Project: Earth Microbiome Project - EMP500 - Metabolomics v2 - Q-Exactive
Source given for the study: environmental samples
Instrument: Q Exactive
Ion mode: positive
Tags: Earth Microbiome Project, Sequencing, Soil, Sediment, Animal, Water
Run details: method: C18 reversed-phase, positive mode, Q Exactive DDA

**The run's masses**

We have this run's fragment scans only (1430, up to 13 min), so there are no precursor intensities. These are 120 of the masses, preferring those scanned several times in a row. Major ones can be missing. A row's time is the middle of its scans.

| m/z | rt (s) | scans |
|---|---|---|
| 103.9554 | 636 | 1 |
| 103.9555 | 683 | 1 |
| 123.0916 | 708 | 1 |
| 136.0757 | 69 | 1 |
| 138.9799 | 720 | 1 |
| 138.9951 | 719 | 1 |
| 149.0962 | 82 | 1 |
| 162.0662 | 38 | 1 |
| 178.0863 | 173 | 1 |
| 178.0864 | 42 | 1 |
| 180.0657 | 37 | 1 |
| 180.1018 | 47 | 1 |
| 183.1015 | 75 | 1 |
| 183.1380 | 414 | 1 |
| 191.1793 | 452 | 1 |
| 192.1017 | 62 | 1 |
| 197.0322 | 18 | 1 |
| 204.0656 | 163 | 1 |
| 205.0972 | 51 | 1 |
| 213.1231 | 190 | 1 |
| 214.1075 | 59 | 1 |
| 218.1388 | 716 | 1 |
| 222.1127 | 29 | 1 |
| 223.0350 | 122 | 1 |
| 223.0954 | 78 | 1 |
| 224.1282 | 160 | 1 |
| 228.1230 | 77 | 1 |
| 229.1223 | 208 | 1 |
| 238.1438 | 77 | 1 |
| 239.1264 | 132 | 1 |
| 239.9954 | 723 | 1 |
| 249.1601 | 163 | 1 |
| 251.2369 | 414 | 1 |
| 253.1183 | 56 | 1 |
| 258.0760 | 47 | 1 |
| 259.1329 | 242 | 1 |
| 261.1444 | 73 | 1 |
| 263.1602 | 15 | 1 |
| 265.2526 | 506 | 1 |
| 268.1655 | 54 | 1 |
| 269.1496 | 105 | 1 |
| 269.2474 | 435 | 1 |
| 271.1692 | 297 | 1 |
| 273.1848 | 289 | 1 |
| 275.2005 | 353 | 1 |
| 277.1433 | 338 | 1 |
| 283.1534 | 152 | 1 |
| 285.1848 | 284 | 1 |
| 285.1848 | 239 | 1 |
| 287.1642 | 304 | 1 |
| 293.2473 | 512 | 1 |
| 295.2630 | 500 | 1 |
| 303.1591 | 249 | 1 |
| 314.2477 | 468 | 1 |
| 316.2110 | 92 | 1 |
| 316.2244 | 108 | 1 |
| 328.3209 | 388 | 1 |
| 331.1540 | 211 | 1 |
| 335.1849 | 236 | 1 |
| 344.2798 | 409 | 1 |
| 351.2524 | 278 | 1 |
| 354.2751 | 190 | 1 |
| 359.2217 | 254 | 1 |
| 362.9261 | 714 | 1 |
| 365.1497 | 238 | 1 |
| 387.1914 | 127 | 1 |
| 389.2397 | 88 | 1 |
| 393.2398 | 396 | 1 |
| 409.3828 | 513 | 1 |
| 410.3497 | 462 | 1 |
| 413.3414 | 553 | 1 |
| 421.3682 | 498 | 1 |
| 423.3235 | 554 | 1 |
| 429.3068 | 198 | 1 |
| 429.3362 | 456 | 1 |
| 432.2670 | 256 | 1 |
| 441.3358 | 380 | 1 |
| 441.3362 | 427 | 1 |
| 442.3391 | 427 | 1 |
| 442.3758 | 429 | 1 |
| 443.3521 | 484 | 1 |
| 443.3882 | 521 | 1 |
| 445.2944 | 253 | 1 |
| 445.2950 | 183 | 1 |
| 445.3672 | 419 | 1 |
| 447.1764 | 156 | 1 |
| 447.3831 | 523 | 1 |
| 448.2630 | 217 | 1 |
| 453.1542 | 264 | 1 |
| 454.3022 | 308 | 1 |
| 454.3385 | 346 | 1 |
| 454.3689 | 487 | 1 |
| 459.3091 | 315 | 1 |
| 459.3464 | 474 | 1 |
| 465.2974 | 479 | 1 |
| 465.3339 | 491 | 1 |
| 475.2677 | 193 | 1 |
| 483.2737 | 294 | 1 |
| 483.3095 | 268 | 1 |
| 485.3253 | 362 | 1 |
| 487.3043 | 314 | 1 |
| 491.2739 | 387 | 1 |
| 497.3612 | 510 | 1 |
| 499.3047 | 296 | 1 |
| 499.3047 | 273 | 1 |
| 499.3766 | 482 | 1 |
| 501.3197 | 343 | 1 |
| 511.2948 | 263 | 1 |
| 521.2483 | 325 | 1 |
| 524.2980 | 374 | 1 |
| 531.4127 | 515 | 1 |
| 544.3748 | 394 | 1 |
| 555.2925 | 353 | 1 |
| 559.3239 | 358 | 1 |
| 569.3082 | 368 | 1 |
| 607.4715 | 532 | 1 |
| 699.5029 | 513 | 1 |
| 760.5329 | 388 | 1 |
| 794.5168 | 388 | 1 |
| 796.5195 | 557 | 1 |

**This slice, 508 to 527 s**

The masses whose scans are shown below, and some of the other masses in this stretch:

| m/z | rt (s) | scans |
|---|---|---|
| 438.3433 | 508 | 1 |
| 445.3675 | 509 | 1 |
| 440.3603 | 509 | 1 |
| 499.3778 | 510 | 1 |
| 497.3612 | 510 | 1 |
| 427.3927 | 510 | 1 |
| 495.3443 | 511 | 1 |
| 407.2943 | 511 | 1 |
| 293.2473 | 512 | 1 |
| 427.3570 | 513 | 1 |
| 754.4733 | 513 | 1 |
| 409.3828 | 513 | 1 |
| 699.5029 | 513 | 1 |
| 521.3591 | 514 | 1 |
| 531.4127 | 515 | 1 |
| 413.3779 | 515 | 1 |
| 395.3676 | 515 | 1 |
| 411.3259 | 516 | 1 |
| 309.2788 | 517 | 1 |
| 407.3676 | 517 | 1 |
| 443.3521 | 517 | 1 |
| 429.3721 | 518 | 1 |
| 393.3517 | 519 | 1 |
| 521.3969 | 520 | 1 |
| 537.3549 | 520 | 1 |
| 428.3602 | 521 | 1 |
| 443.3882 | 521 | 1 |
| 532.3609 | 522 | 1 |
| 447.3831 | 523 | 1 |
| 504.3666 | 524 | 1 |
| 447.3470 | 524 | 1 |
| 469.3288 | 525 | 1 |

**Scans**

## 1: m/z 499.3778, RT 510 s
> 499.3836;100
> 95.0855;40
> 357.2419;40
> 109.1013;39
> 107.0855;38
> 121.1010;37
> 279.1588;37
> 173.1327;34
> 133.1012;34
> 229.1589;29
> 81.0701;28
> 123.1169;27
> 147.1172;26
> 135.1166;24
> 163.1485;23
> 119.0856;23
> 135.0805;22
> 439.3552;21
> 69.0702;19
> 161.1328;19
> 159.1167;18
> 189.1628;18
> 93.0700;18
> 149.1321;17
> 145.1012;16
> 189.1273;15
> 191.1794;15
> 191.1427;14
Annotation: Formula C32H50O4, ion [M+H]+. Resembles 2a-Acetoxy-3,22-stictandione (CC(=O)OC1CC2(C)C(CCC3(C)C2CCC2C4(C)CCC(C)(C)C(=O)C4CCC23C)C(C)(C)C1=O) but not peak for peak; possibly an isomer.
Assigned peaks: 69.0702 C5H9+; 81.0701 C6H9+; 93.0700 C7H9+; 95.0855 C7H11+; 107.0855 C8H11+; 109.1013 C8H13+; 119.0856 C9H11+; 135.0805 C9H11O+; 149.1321 C11H17+; 163.1485 C12H19+; 189.1628 C14H21+; 191.1794 C14H23+; 499.3836 precursor

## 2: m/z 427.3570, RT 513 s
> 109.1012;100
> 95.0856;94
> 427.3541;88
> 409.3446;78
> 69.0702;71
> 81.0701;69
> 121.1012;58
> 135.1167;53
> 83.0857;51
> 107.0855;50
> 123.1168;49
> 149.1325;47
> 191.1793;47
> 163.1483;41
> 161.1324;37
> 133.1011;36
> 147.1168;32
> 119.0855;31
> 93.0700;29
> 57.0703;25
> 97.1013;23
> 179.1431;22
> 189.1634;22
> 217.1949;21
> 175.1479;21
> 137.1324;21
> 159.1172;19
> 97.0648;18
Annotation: Small ions: 163.1483 C12H19+, 149.1325 C11H17+, 137.1324 C10H17+, 119.0855 C9H11+, 109.1012 C8H13+, 107.0855 C8H11+, 97.1013 C7H13+, 97.0648 C6H9O+, 95.0856 C7H11+, 93.0700 C7H9+, 83.0857 C6H11+, 81.0701 C6H9+, 69.0702 C5H9+, 57.0703 C4H9+. No formula scored well. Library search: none.

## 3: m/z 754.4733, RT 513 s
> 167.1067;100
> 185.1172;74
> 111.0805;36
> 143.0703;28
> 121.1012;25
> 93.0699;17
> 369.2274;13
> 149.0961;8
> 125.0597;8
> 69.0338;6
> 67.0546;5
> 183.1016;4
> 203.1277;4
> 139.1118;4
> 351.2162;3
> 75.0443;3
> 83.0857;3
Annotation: C40H68NO12+; most likely C40H64O12 as [M+NH4]+. No structure assigned.
Assigned peaks: 67.0546 C5H7+; 69.0338 C4H5O+; 93.0699 C7H9+; 111.0805 C7H11O+; 125.0597 C7H9O2+; 143.0703 C7H11O3+; 149.0961 C10H13O+; 167.1067 C10H15O2+; 183.1016 C10H15O3+; 185.1172 C10H17O3+; 369.2274 C20H33O6+

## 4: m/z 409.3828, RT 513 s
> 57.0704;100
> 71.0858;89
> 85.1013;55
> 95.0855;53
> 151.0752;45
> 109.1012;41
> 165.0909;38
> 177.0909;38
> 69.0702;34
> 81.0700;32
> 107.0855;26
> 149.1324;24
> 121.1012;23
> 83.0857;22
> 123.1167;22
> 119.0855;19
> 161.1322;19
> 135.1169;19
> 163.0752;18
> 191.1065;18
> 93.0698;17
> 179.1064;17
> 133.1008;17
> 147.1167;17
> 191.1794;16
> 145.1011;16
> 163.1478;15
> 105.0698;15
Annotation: C30H49+; most likely C30H50O as [M+H-H2O]+. No structure assigned. This scan alone may not settle the call.
Assigned peaks: 57.0704 C4H9+; 69.0702 C5H9+; 71.0858 C5H11+; 81.0700 C6H9+; 83.0857 C6H11+; 85.1013 C6H13+; 93.0698 C7H9+; 95.0855 C7H11+; 105.0698 C8H9+; 107.0855 C8H11+; 109.1012 C8H13+; 119.0855 C9H11+; 149.1324 C11H17+; 163.1478 C12H19+; 191.1794 C14H23+

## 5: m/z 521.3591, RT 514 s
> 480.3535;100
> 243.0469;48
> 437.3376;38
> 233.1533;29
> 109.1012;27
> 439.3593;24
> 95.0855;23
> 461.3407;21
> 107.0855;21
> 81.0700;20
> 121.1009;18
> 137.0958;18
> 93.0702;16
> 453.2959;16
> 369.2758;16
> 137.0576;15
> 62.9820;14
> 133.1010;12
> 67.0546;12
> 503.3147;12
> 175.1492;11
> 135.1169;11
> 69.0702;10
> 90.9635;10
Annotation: Comes out with scan 1, and the two masses fit one molecule, C32H50O4, as [M+H]+ there and [M+Na]+ here. Without that clue: Neutral losses: C5H8 to 453.2959. Small ions: 137.0958 C9H13O+, 109.1012 C8H13+, 107.0855 C8H11+, 95.0855 C7H11+, 93.0702 C7H9+, 81.0700 C6H9+, 69.0702 C5H9+, 67.0546 C5H7+. No formula scored well. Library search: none.

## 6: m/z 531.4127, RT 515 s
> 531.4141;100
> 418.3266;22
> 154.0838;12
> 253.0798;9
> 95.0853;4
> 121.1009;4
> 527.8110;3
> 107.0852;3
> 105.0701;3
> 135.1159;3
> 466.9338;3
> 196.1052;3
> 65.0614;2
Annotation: Small ions: 107.0852 C8H11+, 105.0701 C8H9+, 95.0853 C7H11+. No formula scored well. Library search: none.

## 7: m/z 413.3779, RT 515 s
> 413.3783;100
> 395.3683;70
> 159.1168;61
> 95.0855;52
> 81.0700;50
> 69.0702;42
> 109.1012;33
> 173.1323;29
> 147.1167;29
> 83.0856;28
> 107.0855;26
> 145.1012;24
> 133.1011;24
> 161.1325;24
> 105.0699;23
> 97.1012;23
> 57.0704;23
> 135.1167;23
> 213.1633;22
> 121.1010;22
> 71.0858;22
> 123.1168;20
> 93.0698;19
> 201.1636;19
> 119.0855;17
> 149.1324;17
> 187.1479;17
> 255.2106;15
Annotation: Composition C29H49O+; not identified further.
Assigned peaks: 57.0704 C4H9+; 69.0702 C5H9+; 71.0858 C5H11+; 81.0700 C6H9+; 83.0856 C6H11+; 93.0698 C7H9+; 95.0855 C7H11+; 97.1012 C7H13+; 105.0699 C8H9+; 107.0855 C8H11+; 109.1012 C8H13+; 119.0855 C9H11+; 149.1324 C11H17+; 187.1479 C14H19+; 201.1636 C15H21+; 213.1633 C16H21+; 255.2106 C19H27+; 395.3683 C29H47+; 413.3783 precursor

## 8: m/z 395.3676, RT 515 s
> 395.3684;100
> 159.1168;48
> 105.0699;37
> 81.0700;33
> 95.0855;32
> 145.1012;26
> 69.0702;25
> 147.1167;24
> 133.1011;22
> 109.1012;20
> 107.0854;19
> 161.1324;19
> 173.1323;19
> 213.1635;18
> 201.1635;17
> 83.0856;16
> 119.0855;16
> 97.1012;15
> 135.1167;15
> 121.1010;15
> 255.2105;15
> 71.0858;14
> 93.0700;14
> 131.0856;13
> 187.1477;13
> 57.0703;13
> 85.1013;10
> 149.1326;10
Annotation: C29H47+; most likely C29H50O2 as [M+H-2H2O]+. No structure assigned. Likely class: Steroids and steroid derivatives.
Assigned peaks: 57.0703 C4H9+; 69.0702 C5H9+; 71.0858 C5H11+; 81.0700 C6H9+; 83.0856 C6H11+; 85.1013 C6H13+; 93.0700 C7H9+; 95.0855 C7H11+; 97.1012 C7H13+; 105.0699 C8H9+; 107.0854 C8H11+; 109.1012 C8H13+; 119.0855 C9H11+; 131.0856 C10H11+; 149.1326 C11H17+; 187.1477 C14H19+; 201.1635 C15H21+; 213.1635 C16H21+; 255.2105 C19H27+; 395.3684 precursor

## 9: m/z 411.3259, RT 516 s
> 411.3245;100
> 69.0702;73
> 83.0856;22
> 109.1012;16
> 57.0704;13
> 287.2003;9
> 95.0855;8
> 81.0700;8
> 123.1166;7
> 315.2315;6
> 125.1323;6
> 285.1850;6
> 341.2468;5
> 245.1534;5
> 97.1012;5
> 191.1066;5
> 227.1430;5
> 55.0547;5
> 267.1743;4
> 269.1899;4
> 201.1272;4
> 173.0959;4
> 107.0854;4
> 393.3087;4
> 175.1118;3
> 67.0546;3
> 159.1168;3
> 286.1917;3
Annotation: C28H43O2+; most likely C28H42O2 as [M+H]+. No structure assigned.
Structure candidates for C28H42O2 [M+H]+, most likely first: cyathisterone, CC(C)C(C)C=CC(C)C1CCC2C3=CC(=O)C4CC(=O)CCC4(C)C3CCC21C: 8%; CC(C)C(C)C=CC(C)C1CCC2C3=CC=C4CC(O)CCC4(C)C3C(=O)CC21C: 4%; other: 88%
Assigned peaks: 55.0547 C4H7+; 57.0704 C4H9+; 67.0546 C5H7+; 69.0702 C5H9+; 81.0700 C6H9+; 83.0856 C6H11+; 95.0855 C7H11+; 97.1012 C7H13+; 107.0854 C8H11+; 109.1012 C8H13+; 125.1323 C9H17+; 173.0959 C12H13O+; 175.1118 C12H15O+; 191.1066 C12H15O2+; 201.1272 C14H17O+; 227.1430 C16H19O+; 245.1534 C16H21O2+; 267.1743 C19H23O+; 269.1899 C19H25O+; 285.1850 C19H25O2+; 287.2003 C19H27O2+; 315.2315 C21H31O2+; 341.2468 C23H33O2+; 411.3245 precursor

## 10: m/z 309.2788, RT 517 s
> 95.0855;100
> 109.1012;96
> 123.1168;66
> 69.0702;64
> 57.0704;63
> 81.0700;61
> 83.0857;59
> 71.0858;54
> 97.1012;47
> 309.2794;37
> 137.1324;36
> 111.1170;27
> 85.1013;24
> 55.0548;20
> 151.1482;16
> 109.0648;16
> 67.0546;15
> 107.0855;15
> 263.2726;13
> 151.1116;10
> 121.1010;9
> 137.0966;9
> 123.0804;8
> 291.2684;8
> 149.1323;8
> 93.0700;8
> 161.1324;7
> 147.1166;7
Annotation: Composition C20H37O2+; not identified further. Likely class: Fatty Acyls.
Assigned peaks: 55.0548 C4H7+; 57.0704 C4H9+; 67.0546 C5H7+; 69.0702 C5H9+; 71.0858 C5H11+; 81.0700 C6H9+; 83.0857 C6H11+; 85.1013 C6H13+; 93.0700 C7H9+; 95.0855 C7H11+; 97.1012 C7H13+; 107.0855 C8H11+; 109.0648 C7H9O+; 109.1012 C8H13+; 111.1170 C8H15+; 123.0804 C8H11O+; 137.0966 C9H13O+; 137.1324 C10H17+; 149.1323 C11H17+; 151.1116 C10H15O+; 151.1482 C11H19+; 263.2726 C19H35+; 291.2684 C20H35O+; 309.2794 precursor

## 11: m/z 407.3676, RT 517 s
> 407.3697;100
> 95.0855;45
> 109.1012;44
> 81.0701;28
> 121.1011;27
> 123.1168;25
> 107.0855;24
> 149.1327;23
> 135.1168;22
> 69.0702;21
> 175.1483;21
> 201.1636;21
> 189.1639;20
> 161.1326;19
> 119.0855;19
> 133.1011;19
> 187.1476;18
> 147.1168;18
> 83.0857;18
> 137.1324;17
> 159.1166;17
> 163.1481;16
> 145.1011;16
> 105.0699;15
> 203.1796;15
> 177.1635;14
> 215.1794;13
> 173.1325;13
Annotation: Ranked ion formulas (unconfirmed): C30H47+ 0.88. Under C30H47+: fragment formulas: 215.1794 C16H23+, 203.1796 C15H23+, 201.1636 C15H21+, 189.1639 C14H21+, 187.1476 C14H19+, 177.1635 C13H21+, 175.1483 C13H19+, 163.1481 C12H19+, 149.1327 C11H17+, 137.1324 C10H17+, 119.0855 C9H11+, 109.1012 C8H13+, 107.0855 C8H11+, 105.0699 C8H9+, 95.0855 C7H11+, 83.0857 C6H11+, 81.0701 C6H9+, 69.0702 C5H9+. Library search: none.

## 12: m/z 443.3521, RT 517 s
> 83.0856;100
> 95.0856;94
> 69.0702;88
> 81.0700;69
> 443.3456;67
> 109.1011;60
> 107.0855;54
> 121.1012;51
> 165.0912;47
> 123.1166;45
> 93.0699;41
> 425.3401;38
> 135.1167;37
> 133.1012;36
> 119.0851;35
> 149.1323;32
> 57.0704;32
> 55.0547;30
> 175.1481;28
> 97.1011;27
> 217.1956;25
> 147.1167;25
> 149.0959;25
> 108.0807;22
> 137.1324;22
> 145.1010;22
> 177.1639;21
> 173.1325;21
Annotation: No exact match. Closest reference: 24(S)-hydroxycholesterol, CC(C)C(O)CCC(C)C1CCC2C3CC=C4CC(O)CCC4(C)C3CCC12C ([M+H-H2O]+ 385.3465), shifted by +58.0055 (+C2H2O2). 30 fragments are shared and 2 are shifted. Ion formula C29H47O3+. The scaffold is a hypothesis.
Assigned peaks: 55.0547 C4H7+; 57.0704 C4H9+; 69.0702 C5H9+; 81.0700 C6H9+; 83.0856 C6H11+; 93.0699 C7H9+; 95.0856 C7H11+; 97.1011 C7H13+; 107.0855 C8H11+; 109.1011 C8H13+; 119.0851 C9H11+; 137.1324 C10H17+; 149.1323 C11H17+; 165.0912 C10H13O2+; 175.1481 C13H19+; 177.1639 C13H21+; 217.1956 C16H25+; 425.3401 C29H45O2+

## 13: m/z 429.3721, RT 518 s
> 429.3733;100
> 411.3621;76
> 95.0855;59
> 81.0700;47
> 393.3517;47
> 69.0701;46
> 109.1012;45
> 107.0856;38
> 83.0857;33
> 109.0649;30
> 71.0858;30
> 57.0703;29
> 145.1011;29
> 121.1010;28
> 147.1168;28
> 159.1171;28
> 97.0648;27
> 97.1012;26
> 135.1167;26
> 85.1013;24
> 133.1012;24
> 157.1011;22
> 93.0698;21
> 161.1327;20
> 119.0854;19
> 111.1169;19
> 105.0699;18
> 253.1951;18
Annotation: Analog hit: cholestan-6-oxo-3,5-diol (LMST01010126) | CC(C)CCCC(C)C1CCC2C3CC(=O)C4(O)CC(O)CCC4(C)C3CCC12C | [M+H-H2O]+ | delta +28.0313 | +C2H4. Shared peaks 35, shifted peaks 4. That gives C29H49O2+. The scaffold is a hypothesis.
Assigned peaks: 57.0703 C4H9+; 69.0701 C5H9+; 71.0858 C5H11+; 81.0700 C6H9+; 83.0857 C6H11+; 85.1013 C6H13+; 93.0698 C7H9+; 95.0855 C7H11+; 97.1012 C7H13+; 105.0699 C8H9+; 107.0856 C8H11+; 109.1012 C8H13+; 111.1169 C8H15+; 119.0854 C9H11+; 157.1011 C12H13+; 393.3517 C29H45+; 411.3621 C29H47O+; 429.3733 precursor

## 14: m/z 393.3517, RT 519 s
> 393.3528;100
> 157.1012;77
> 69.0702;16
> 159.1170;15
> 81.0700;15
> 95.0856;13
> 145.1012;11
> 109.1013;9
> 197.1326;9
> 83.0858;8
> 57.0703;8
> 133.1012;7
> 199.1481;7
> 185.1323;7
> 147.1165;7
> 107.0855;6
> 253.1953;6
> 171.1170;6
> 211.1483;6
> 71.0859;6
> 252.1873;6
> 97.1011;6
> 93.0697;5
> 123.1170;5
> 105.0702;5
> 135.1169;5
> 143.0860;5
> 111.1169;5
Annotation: Composition C29H45+; not identified further. This ion alone may not settle the call.
Assigned peaks: 57.0703 C4H9+; 69.0702 C5H9+; 71.0859 C5H11+; 81.0700 C6H9+; 83.0858 C6H11+; 93.0697 C7H9+; 95.0856 C7H11+; 97.1011 C7H13+; 105.0702 C8H9+; 107.0855 C8H11+; 109.1013 C8H13+; 111.1169 C8H15+; 143.0860 C11H11+; 157.1012 C12H13+; 171.1170 C13H15+; 185.1323 C14H17+; 197.1326 C15H17+; 199.1481 C15H19+; 211.1483 C16H19+; 253.1953 C19H25+; 393.3528 precursor

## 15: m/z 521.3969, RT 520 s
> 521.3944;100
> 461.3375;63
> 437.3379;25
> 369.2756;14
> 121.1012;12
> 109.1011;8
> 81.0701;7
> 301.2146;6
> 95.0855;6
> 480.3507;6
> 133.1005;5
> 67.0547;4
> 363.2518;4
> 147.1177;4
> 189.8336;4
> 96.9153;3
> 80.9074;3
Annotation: Small ions: 109.1011 C8H13+, 95.0855 C7H11+, 81.0701 C6H9+, 67.0547 C5H7+. No formula scored well. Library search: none.

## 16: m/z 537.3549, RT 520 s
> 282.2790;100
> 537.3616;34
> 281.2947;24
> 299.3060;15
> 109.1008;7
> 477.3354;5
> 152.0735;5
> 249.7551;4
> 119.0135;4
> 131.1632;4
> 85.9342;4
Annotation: Composition C32H50NaO5+; not identified further. This ion alone may not settle the call. Much of the strong signal is not assigned to this ion.

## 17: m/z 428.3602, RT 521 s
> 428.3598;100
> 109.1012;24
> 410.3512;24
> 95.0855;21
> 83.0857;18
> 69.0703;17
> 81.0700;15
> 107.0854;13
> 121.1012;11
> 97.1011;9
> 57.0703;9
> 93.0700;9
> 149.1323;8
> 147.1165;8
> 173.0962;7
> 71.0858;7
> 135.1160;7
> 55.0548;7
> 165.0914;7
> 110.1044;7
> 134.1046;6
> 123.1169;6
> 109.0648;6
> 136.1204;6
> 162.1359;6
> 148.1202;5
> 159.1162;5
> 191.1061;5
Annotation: Composition C29H47O2+; not identified further. What was isolated is the M+1 isotope of that ion.

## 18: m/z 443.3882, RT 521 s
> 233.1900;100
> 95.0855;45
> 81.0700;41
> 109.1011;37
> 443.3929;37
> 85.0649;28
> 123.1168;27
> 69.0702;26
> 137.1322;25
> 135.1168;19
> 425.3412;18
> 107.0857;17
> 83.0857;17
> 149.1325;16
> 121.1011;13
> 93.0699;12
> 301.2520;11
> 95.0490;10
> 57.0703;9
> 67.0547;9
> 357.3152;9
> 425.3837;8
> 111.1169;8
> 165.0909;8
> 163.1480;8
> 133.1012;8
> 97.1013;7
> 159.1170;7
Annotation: Composition C30H51O2+; not identified further.
Assigned peaks: 57.0703 C4H9+; 67.0547 C5H7+; 69.0702 C5H9+; 81.0700 C6H9+; 83.0857 C6H11+; 85.0649 C5H9O+; 93.0699 C7H9+; 95.0490 C6H7O+; 95.0855 C7H11+; 97.1013 C7H13+; 107.0857 C8H11+; 109.1011 C8H13+; 111.1169 C8H15+; 137.1322 C10H17+; 149.1325 C11H17+; 163.1480 C12H19+; 165.0909 C10H13O2+; 233.1900 C16H25O+; 301.2520 C21H33O+; 357.3152 C25H41O+; 443.3929 precursor

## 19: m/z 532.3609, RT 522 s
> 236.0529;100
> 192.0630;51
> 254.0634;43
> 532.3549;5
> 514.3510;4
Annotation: Ranked ion formulas (unconfirmed): C29H51NNaO6+ 0.36. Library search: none.

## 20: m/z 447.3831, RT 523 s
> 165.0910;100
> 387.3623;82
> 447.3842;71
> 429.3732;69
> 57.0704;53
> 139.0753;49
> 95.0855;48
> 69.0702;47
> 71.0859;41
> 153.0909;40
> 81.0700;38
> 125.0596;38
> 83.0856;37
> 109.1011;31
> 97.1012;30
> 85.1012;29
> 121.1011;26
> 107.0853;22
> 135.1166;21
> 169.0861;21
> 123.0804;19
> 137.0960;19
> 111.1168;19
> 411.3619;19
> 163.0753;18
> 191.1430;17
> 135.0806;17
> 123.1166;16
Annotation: Composition C29H51O3+; not identified further.
Assigned peaks: 57.0704 C4H9+; 69.0702 C5H9+; 71.0859 C5H11+; 81.0700 C6H9+; 83.0856 C6H11+; 85.1012 C6H13+; 95.0855 C7H11+; 97.1012 C7H13+; 107.0853 C8H11+; 109.1011 C8H13+; 111.1168 C8H15+; 123.0804 C8H11O+; 125.0596 C7H9O2+; 135.0806 C9H11O+; 137.0960 C9H13O+; 139.0753 C8H11O2+; 153.0909 C9H13O2+; 163.0753 C10H11O2+; 165.0910 C10H13O2+; 169.0861 C9H13O3+; 191.1430 C13H19O+; 387.3623 C27H47O+; 411.3619 C29H47O+; 429.3732 C29H49O2+; 447.3842 precursor

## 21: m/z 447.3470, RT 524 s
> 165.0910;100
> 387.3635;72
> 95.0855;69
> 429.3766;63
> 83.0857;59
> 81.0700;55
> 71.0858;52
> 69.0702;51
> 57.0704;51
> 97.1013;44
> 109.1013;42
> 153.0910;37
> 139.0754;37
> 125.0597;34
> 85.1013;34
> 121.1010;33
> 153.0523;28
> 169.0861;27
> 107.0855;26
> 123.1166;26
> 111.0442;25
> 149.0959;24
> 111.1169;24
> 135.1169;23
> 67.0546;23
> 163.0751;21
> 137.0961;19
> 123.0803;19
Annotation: Ion formula probably C28H47O4+.
Assigned peaks: 57.0704 C4H9+; 67.0546 C5H7+; 69.0702 C5H9+; 71.0858 C5H11+; 81.0700 C6H9+; 83.0857 C6H11+; 85.1013 C6H13+; 95.0855 C7H11+; 97.1013 C7H13+; 107.0855 C8H11+; 109.1013 C8H13+; 111.0442 C6H7O2+; 111.1169 C8H15+; 123.0803 C8H11O+; 125.0597 C7H9O2+; 137.0961 C9H13O+; 139.0754 C8H11O2+; 149.0959 C10H13O+; 153.0910 C9H13O2+; 163.0751 C10H11O2+; 165.0910 C10H13O2+; 169.0861 C9H13O3+

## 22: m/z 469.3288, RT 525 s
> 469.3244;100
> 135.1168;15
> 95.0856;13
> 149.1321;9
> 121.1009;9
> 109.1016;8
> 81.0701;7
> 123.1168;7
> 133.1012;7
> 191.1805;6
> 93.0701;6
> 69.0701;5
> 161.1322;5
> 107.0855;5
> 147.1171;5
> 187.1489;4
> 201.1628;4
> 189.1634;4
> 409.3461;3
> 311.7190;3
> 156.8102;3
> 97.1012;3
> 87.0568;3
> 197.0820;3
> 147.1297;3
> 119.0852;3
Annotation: Small ions: 149.1321 C11H17+, 119.0852 C9H11+, 109.1016 C8H13+, 107.0855 C8H11+, 97.1012 C7H13+, 95.0856 C7H11+, 93.0701 C7H9+, 81.0701 C6H9+, 69.0701 C5H9+. Ranked ion formulas (unconfirmed): C28H46NaO4+ 0.09. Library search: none.

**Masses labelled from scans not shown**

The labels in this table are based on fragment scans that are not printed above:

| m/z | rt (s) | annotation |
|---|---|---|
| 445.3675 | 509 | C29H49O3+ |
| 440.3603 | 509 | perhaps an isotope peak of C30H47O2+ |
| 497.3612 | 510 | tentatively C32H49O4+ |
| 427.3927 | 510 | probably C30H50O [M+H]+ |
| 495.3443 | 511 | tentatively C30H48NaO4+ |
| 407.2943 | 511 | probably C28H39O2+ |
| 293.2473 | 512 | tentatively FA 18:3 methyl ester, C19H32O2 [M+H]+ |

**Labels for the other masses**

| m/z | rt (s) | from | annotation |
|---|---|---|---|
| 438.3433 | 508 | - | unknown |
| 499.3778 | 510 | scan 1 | tentatively 2a-Acetoxy-3,22-stictandione or an isomer, C32H50O4 [M+H]+ |
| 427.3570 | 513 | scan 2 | unknown |
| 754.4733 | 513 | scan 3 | probably C40H64O12 [M+NH4]+ |
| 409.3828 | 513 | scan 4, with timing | probably [M+H-H2O]+ of the molecule that gives 427.3927 (C30H50O) |
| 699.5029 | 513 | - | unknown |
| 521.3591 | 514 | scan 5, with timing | probably [M+Na]+ of the molecule that gives 499.3778 (tentatively 2a-Acetoxy-3,22-stictandione or an isomer) |
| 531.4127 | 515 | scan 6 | unknown |
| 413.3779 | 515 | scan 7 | C29H49O+ |
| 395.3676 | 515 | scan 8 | probably C29H50O2 [M+H-2H2O]+ |
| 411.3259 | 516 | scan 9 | probably C28H42O2 [M+H]+ |
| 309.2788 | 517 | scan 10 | C20H37O2+ |
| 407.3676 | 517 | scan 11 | unknown |
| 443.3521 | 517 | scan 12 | C29H47O3+ |
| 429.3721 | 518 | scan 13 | C29H49O2+ |
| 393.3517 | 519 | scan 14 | probably C29H45+ |
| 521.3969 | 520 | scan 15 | unknown |
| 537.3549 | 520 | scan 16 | probably C32H50NaO5+ (the spectrum may be mixed) |
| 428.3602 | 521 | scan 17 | perhaps an isotope peak of C29H47O2+ |
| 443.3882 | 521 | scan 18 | C30H51O2+ |
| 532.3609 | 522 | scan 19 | unknown |
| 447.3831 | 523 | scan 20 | C29H51O3+ |
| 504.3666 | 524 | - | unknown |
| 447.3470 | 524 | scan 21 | tentatively C28H47O4+ |
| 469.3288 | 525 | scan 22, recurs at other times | unknown (perhaps background, or a peak's tail) |

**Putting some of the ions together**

- At 510 s, 2 masses probably come from one molecule, tentatively 2a-Acetoxy-3,22-stictandione or an isomer (C32H50O4): 499.3778 [M+H]+ and 521.3591 [M+Na]+.
- At 510 s, 2 masses probably come from one molecule, C30H50O: 427.3927 [M+H]+ and 409.3828 [M+H-H2O]+.